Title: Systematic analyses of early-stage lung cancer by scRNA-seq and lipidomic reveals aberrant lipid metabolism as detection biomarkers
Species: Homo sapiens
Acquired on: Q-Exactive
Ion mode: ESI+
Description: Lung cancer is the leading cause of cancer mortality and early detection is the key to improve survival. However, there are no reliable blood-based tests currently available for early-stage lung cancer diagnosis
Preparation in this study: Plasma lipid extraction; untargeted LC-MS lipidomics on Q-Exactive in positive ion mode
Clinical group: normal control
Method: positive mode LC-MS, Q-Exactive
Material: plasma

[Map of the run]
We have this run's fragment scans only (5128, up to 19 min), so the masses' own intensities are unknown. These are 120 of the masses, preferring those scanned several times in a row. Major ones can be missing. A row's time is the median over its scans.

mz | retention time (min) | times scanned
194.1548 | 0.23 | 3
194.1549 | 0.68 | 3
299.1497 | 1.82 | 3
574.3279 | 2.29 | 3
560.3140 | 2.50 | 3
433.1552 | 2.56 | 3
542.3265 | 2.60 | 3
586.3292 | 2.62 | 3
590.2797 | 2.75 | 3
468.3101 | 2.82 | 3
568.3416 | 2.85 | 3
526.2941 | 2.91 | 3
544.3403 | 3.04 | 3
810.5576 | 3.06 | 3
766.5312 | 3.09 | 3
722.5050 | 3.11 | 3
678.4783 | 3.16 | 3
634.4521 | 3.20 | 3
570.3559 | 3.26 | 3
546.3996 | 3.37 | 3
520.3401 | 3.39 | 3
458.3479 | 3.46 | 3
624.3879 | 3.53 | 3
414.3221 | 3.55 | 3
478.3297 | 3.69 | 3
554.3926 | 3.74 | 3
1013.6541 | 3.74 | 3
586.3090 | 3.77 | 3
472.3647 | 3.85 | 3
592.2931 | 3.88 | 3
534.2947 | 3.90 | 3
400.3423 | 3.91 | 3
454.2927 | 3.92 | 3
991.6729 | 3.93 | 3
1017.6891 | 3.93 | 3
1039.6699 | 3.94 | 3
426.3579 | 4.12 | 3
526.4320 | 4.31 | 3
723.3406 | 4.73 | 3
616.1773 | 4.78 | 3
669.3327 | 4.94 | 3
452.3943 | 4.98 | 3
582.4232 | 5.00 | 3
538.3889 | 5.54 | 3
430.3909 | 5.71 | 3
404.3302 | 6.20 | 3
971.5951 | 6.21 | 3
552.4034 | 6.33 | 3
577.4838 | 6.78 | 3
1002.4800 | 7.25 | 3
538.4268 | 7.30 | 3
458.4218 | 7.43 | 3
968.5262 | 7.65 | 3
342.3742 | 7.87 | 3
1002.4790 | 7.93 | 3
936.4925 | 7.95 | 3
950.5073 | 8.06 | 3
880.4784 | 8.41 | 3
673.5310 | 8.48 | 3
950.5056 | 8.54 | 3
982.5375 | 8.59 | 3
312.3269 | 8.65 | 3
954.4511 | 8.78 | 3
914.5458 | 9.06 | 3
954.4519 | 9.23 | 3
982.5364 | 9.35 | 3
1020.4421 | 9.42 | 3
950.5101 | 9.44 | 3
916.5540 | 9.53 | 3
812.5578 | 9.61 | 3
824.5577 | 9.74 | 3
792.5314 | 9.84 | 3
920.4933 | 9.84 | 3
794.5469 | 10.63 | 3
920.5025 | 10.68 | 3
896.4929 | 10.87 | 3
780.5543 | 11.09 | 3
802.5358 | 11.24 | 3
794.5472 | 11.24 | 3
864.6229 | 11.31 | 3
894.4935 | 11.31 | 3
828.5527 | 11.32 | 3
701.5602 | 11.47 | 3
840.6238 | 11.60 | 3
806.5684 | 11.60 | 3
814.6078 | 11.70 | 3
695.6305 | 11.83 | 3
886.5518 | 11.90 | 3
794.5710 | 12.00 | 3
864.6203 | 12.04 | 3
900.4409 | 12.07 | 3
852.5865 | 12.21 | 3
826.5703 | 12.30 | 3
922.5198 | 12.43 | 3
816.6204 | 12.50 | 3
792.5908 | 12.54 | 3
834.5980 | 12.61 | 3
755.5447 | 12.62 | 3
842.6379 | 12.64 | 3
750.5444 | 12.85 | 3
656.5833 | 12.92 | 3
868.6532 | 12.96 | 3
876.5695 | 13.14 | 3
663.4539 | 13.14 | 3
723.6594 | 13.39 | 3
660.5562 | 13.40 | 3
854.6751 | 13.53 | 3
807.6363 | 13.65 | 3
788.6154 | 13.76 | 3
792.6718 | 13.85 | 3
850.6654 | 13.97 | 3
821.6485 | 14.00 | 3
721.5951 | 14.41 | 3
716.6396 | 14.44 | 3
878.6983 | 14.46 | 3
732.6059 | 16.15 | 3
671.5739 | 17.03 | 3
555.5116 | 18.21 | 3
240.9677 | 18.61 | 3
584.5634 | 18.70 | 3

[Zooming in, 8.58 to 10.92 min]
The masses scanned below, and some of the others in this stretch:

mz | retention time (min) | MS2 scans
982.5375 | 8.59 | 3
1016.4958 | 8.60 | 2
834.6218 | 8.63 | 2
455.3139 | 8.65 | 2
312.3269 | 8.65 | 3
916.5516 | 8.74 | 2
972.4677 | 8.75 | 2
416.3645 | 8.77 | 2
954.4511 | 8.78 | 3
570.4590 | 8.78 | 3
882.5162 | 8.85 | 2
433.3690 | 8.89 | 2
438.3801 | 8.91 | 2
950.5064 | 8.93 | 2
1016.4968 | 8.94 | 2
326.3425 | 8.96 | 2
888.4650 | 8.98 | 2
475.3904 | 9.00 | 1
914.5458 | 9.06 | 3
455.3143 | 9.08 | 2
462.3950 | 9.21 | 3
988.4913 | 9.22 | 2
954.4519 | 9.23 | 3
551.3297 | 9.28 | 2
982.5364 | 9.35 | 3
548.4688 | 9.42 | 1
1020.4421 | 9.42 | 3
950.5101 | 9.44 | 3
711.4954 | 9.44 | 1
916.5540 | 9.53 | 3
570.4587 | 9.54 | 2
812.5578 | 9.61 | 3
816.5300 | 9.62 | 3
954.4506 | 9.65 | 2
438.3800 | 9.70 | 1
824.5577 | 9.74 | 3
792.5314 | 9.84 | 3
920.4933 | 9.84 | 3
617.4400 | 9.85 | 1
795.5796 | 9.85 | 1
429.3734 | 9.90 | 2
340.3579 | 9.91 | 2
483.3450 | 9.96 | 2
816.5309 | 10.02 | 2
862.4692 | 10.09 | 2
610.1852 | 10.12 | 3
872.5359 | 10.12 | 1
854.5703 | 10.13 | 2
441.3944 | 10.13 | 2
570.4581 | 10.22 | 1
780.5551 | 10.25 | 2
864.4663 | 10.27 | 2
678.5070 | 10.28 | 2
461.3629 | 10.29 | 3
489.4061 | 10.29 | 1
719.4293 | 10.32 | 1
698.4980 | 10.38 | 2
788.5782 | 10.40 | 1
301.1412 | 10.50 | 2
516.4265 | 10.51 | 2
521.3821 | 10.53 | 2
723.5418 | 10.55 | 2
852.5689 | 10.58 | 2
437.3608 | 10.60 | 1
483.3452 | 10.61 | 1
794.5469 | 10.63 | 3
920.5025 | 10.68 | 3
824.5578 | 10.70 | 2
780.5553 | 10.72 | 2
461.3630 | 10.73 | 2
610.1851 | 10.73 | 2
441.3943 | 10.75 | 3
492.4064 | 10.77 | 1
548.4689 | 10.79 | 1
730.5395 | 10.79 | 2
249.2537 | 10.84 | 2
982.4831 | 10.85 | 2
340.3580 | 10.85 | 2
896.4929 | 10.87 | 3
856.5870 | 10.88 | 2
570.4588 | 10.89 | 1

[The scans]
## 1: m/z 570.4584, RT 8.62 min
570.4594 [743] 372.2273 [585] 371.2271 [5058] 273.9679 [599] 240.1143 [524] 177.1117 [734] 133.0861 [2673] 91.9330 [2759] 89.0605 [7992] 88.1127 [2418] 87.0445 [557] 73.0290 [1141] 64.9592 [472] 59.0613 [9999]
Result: Tentative composition C29H64NO9+. The call may need more than this one scan. (p = 0.67).
Fragment ions: 73.0290 C3H5O2+ | 87.0445 C4H7O2+ | 89.0605 C4H9O2+ | 133.0861 C6H13O3+ | 177.1117 C8H17O4+ | 371.2271 C16H35O9+ | 372.2273 C15H34NO9+ | 570.4594 C29H64NO9+ (precursor)

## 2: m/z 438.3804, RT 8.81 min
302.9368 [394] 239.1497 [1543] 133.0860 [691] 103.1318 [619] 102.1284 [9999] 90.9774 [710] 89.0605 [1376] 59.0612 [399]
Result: Tentative composition C23H52NO6+. (p = 0.76). Class: Organooxygen compounds.
Fragment ions: 239.1497 C10H23O6+

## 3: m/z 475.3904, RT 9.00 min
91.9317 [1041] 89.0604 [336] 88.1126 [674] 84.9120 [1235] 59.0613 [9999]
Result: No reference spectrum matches. Tentative formulas, best first: C29H51N2O3+, score 0.48. Fragments with one fitting formula: 88.1126 C5H14N+, 59.0613 C2H7N2+.

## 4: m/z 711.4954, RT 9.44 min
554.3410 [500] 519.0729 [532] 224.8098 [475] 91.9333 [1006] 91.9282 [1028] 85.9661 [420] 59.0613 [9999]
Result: Tentative composition C40H72O8P+. Another ion of the same compound would help confirm this. Some main peaks are unassigned, so the spectrum may be mixed.

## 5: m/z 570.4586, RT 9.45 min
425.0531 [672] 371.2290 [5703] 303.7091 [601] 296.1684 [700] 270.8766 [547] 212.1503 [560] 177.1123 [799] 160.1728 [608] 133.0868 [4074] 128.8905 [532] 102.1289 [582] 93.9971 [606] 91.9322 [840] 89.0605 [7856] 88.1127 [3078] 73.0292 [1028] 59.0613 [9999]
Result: Tentative composition C29H64NO9+. The call may need more than this one scan. (p = 0.60).
Fragment ions: 73.0292 C3H5O2+ | 89.0605 C4H9O2+ | 133.0868 C6H13O3+ | 177.1123 C8H17O4+ | 371.2290 C16H35O9+

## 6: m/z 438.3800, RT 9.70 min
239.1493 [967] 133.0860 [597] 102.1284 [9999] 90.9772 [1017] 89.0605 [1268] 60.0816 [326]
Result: Tentative composition C23H52NO6+. (p = 0.76).
Fragment ions: 239.1493 C10H23O6+

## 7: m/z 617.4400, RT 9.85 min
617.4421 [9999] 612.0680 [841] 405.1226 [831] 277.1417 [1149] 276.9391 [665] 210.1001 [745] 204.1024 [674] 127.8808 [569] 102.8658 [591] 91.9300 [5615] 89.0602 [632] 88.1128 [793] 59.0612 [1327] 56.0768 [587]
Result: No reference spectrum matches. Formula: undetermined. Fragments with one fitting formula: 89.0602 C4H9O2+, 88.1128 C5H14N+, 59.0612 C2H7N2+.

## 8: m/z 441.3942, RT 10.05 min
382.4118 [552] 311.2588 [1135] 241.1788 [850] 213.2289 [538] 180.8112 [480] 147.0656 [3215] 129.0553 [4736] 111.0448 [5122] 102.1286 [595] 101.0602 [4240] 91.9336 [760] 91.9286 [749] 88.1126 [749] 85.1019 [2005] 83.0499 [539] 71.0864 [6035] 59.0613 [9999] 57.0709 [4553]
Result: Ion C27H53O4+, likely [M+H]+ of C27H52O4; structure open. (p = 0.90).
Candidates for C27H52O4 [M+H]+, with the chance of each: CCCCCCCCCCCCCOC(=O)CCCCC(=O)OCCCCCCCC (in silico) (0.14) | none of these (0.86)
Fragment ions: 57.0709 C4H9+ | 71.0864 C5H11+ | 83.0499 C5H7O+ | 85.1019 C6H13+ | 101.0602 C5H9O2+ | 111.0448 C6H7O2+ | 129.0553 C6H9O3+ | 147.0656 C6H11O4+ | 311.2588 C19H35O3+

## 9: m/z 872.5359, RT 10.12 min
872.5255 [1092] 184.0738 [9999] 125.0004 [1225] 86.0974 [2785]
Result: Tentative composition C47H80NNaO10P+. Another ion of the same compound would help confirm this. (p = 0.55).
Fragment ions: 86.0974 C5H12N+

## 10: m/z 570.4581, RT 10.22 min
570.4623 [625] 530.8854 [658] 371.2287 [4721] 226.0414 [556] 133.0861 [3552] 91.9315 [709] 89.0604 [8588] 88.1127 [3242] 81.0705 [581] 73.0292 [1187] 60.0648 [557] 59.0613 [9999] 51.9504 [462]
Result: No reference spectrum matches. Formula: undetermined. Fragments with one fitting formula: 89.0604 C4H9O2+, 88.1127 C5H14N+, 81.0705 C6H9+, 73.0292 C3H5O2+, 59.0613 C2H7N2+.

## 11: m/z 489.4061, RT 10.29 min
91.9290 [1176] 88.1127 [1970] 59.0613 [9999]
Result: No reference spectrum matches. Tentative formulas, best first: C30H53N2O3+, score 0.65. The first would be C30H52N2O3 as [M+H]+. Assuming C30H53N2O3+: fragment formulas: 88.1127 C5H14N+, 59.0613 C2H7N2+.

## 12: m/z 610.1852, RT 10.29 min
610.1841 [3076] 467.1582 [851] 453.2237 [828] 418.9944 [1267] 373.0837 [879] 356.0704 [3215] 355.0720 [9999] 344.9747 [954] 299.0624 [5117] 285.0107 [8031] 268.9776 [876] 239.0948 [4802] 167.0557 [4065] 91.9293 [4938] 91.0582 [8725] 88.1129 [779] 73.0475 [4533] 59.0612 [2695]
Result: Likely siloxane background ion. (p = 0.95)

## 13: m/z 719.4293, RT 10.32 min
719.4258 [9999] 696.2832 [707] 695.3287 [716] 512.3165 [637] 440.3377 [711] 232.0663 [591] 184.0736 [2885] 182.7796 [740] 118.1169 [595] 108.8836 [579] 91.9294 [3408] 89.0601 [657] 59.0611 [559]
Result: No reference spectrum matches. Formula: undetermined. Fragments with one fitting formula: 89.0601 C4H9O2+, 59.0611 C2H7N2+.

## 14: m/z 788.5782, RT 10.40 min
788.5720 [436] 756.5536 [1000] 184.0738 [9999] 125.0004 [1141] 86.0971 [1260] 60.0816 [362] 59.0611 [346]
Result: Tentative composition C43H83NO9P+.
Fragment ions: 86.0971 C5H12N+ | 125.0004 C2H6O4P+ | 184.0738 C5H15NO4P+ | 756.5536 C42H79NO8P+

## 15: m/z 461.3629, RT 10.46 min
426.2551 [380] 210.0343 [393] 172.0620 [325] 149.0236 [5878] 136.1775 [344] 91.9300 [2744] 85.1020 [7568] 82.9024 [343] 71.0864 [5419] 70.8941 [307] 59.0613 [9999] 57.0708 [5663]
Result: The ion is C29H49O4+. (p = 1.00).
Fragment ions: 57.0708 C4H9+ | 71.0864 C5H11+ | 85.1020 C6H13+ | 149.0236 C8H5O3+

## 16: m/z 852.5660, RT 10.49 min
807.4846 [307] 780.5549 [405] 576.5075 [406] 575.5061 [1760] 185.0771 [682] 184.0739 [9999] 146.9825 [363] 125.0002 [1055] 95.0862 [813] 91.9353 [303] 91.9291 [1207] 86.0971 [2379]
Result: Tentative composition C43H83NO13P+. Another ion of the same compound would help confirm this. (p = 0.89).
Fragment ions: 95.0862 C7H11+ | 125.0002 C2H6O4P+ | 184.0739 C5H15NO4P+ | 575.5061 C37H67O4+

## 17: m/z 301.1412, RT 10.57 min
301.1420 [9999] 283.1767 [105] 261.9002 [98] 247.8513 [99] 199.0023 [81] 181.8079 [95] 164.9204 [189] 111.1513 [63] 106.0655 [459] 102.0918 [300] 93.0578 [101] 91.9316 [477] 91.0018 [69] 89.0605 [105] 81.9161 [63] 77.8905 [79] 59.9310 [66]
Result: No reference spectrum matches. Formula: undetermined. Fragments with one fitting formula: 106.0655 C7H8N+, 89.0605 C4H9O2+.

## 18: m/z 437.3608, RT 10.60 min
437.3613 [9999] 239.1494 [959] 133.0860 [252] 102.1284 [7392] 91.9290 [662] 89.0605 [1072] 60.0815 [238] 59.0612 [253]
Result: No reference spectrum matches. Formula: undetermined. Fragments with one fitting formula: 102.1284 C6H16N+, 89.0605 C4H9O2+.

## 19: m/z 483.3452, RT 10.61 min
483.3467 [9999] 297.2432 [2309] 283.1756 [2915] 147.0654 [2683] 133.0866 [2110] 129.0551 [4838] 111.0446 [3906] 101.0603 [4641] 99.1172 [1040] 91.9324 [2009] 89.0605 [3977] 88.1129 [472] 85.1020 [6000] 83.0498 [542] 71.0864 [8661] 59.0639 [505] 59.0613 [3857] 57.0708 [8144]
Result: Tentatively 2-O-(8-methylnonyl) 1-O-undecyl benzene-1,2-dicarboxylate, CCCCCCCCCCCOC(=O)c1ccccc1C(=O)OCCCCCCCC(C)C or a related isomer (C29H48O4, [M+Na]+). Another ion of the same compound would help confirm this. (p = 0.51).
Fragment ions: 57.0708 C4H9+ | 71.0864 C5H11+ | 83.0498 C5H7O+ | 85.1020 C6H13+ | 99.1172 C7H15+ | 101.0603 C5H9O2+ | 111.0446 C6H7O2+ | 129.0551 C6H9O3+ | 147.0654 C6H11O4+ | 483.3467 C29H48NaO4+ (precursor)

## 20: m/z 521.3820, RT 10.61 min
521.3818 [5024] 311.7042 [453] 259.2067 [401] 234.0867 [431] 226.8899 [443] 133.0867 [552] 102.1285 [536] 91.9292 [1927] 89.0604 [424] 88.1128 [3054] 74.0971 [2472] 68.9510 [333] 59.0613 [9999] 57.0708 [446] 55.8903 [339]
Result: The ion is C29H54NaO6+. A better scan would help confirm this. Some main peaks are unassigned, so the spectrum may be mixed.

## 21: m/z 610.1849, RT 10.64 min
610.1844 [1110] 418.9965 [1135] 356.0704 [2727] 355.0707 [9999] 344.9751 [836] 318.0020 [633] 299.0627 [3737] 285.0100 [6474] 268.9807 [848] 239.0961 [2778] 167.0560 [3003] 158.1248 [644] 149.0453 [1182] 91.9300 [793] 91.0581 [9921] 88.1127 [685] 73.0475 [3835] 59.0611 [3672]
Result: Likely siloxane background ion. (p = 0.95)

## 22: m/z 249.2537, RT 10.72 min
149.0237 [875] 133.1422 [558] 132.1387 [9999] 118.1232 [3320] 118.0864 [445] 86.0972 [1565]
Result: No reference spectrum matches. Formula: undetermined. Fragments with one fitting formula: 132.1387 C7H18NO+, 118.1232 C6H16NO+.

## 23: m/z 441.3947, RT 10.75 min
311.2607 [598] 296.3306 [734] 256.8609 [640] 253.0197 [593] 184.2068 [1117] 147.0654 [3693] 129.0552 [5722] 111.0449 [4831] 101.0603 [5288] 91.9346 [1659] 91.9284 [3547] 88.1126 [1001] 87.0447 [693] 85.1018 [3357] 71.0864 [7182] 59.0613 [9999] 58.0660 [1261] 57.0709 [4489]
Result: Ion C27H53O4+, likely [M+H]+ of C27H52O4; structure open. (p = 0.88).
Candidates for C27H52O4 [M+H]+, with the chance of each: CCCCCCCCCCCCCOC(=O)CCCCC(=O)OCCCCCCCC (in silico) (0.14) | none of these (0.86)
Fragment ions: 57.0709 C4H9+ | 71.0864 C5H11+ | 85.1018 C6H13+ | 87.0447 C4H7O2+ | 101.0603 C5H9O2+ | 111.0449 C6H7O2+ | 129.0552 C6H9O3+ | 147.0654 C6H11O4+ | 311.2607 C19H35O3+

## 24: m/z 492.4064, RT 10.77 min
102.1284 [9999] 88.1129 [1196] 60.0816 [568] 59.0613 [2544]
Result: Tentative composition C30H54NO4+. (p = 0.65).
Fragment ions: 60.0816 C3H10N+ | 88.1129 C5H14N+ | 102.1284 C6H16N+

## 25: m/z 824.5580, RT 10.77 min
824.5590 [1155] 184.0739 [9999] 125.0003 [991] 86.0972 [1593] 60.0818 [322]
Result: A weak lead: PC 36:2, C44H84NO8P, [M+K]+. Another ion of the same compound would help confirm this. (p = 0.69).
Fragment ions: 86.0972 C5H12N+ | 824.5590 C44H84KNO8P+ (precursor)

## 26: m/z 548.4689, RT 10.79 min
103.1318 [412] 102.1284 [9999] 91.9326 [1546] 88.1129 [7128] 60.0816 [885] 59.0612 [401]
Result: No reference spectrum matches. Tentative formulas, best first: C34H62NO4+, score 0.62. Assuming C34H62NO4+: fragment formulas: 102.1284 C6H16N+, 88.1129 C5H14N+, 60.0816 C3H10N+.

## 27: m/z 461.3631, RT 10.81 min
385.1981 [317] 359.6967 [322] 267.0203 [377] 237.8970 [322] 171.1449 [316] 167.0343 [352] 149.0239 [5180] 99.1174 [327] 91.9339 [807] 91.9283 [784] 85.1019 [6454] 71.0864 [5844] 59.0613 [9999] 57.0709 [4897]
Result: The ion is C29H49O4+. (p = 1.00).
Fragment ions: 57.0709 C4H9+ | 71.0864 C5H11+ | 85.1019 C6H13+ | 149.0239 C8H5O3+

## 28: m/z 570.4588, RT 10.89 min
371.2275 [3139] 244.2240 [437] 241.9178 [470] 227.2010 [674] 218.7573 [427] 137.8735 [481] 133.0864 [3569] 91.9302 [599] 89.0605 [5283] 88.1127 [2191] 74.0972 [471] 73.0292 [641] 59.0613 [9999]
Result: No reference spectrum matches. Formula: undetermined. Fragments with one fitting formula: 89.0605 C4H9O2+, 88.1127 C5H14N+, 73.0292 C3H5O2+, 59.0613 C2H7N2+.

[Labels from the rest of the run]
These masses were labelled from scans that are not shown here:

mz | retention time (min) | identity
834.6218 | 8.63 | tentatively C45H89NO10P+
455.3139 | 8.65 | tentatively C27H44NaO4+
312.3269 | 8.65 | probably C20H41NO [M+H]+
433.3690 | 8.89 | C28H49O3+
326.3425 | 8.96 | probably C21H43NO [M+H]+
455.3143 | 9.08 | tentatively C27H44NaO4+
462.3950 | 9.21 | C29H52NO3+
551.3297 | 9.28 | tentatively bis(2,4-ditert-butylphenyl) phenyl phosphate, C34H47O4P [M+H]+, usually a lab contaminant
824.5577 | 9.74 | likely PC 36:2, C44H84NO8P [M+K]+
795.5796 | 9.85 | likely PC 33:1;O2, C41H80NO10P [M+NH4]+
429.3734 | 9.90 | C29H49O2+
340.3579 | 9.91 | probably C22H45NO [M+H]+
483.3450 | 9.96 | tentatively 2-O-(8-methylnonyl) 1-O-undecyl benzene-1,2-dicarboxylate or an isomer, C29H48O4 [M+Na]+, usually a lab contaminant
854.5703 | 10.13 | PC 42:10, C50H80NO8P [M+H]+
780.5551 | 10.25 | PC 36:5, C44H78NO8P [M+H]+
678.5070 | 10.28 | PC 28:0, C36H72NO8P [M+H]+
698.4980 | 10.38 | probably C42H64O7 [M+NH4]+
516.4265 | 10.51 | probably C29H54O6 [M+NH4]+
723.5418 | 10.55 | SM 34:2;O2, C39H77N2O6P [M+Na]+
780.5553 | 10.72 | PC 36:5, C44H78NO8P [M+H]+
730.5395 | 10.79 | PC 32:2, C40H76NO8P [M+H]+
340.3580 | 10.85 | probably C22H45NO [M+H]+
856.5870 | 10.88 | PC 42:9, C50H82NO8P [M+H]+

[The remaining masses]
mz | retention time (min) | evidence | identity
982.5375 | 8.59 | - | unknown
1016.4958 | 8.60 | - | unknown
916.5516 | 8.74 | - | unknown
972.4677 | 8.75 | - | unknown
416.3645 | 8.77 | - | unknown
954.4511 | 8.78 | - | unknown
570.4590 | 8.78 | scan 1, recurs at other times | tentatively C29H64NO9+ (perhaps background, or a peak's tail)
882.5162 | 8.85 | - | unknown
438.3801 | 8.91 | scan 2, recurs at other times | tentatively C23H52NO6+ (perhaps background, or a peak's tail)
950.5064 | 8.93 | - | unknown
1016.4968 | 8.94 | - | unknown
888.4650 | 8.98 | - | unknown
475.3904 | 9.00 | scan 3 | unknown
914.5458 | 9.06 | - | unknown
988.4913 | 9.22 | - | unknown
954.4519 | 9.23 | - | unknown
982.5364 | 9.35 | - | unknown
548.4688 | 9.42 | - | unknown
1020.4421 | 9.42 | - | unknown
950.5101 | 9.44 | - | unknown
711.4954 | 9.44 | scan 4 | tentatively C40H72O8P+ (the spectrum may be mixed)
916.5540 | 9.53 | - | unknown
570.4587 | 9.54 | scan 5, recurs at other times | tentatively C29H64NO9+ (perhaps background, or a peak's tail)
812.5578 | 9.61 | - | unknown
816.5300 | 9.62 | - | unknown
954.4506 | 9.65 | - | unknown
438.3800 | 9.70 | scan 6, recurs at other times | tentatively C23H52NO6+ (perhaps background, or a peak's tail)
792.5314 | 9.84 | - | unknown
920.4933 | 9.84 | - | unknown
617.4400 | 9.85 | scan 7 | unknown
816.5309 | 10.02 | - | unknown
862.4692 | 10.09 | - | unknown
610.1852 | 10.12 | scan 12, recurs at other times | probably a siloxane background ion (perhaps background, or a peak's tail)
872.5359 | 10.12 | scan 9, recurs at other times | tentatively C47H80NNaO10P+ (perhaps background, or a peak's tail)
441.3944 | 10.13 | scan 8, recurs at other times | probably C27H52O4 [M+H]+ (perhaps background, or a peak's tail)
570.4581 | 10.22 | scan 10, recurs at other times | unknown (perhaps background, or a peak's tail)
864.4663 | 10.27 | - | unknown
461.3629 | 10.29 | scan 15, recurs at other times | C29H49O4+ (perhaps background, or a peak's tail)
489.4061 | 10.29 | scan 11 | unknown
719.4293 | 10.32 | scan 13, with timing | probably [M+K]+ of the molecule that gives 698.4980 (C42H64O7)
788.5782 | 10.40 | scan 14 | tentatively C43H83NO9P+
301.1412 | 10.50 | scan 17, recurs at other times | unknown (perhaps background, or a peak's tail)
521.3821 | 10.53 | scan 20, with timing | probably [M+Na]+ of the molecule that gives 516.4265 (C29H54O6)
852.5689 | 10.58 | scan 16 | tentatively C43H83NO13P+
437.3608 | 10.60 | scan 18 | unknown
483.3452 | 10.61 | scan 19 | tentatively 2-O-(8-methylnonyl) 1-O-undecyl benzene-1,2-dicarboxylate or an isomer, C29H48O4 [M+Na]+, usually a lab contaminant
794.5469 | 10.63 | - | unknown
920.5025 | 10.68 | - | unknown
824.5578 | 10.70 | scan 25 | tentatively PC 36:2, C44H84NO8P [M+K]+
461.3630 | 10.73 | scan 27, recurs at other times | C29H49O4+ (perhaps background, or a peak's tail)
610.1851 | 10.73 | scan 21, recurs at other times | probably a siloxane background ion (perhaps background, or a peak's tail)
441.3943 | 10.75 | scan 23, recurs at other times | probably C27H52O4 [M+H]+ (perhaps background, or a peak's tail)
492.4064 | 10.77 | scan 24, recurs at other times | tentatively C30H54NO4+ (perhaps background, or a peak's tail)
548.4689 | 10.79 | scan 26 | unknown
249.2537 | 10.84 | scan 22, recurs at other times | unknown (perhaps background, or a peak's tail)
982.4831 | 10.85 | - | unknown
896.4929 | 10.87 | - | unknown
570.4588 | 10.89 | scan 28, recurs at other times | unknown (perhaps background, or a peak's tail)

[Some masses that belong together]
- At 10.38 min, 2 masses probably come from one molecule, C42H64O7: 698.4980 [M+NH4]+ and 719.4293 [M+K]+.
- At 10.51 min, 2 masses probably come from one molecule, C29H54O6: 516.4265 [M+NH4]+ and 521.3821 [M+Na]+.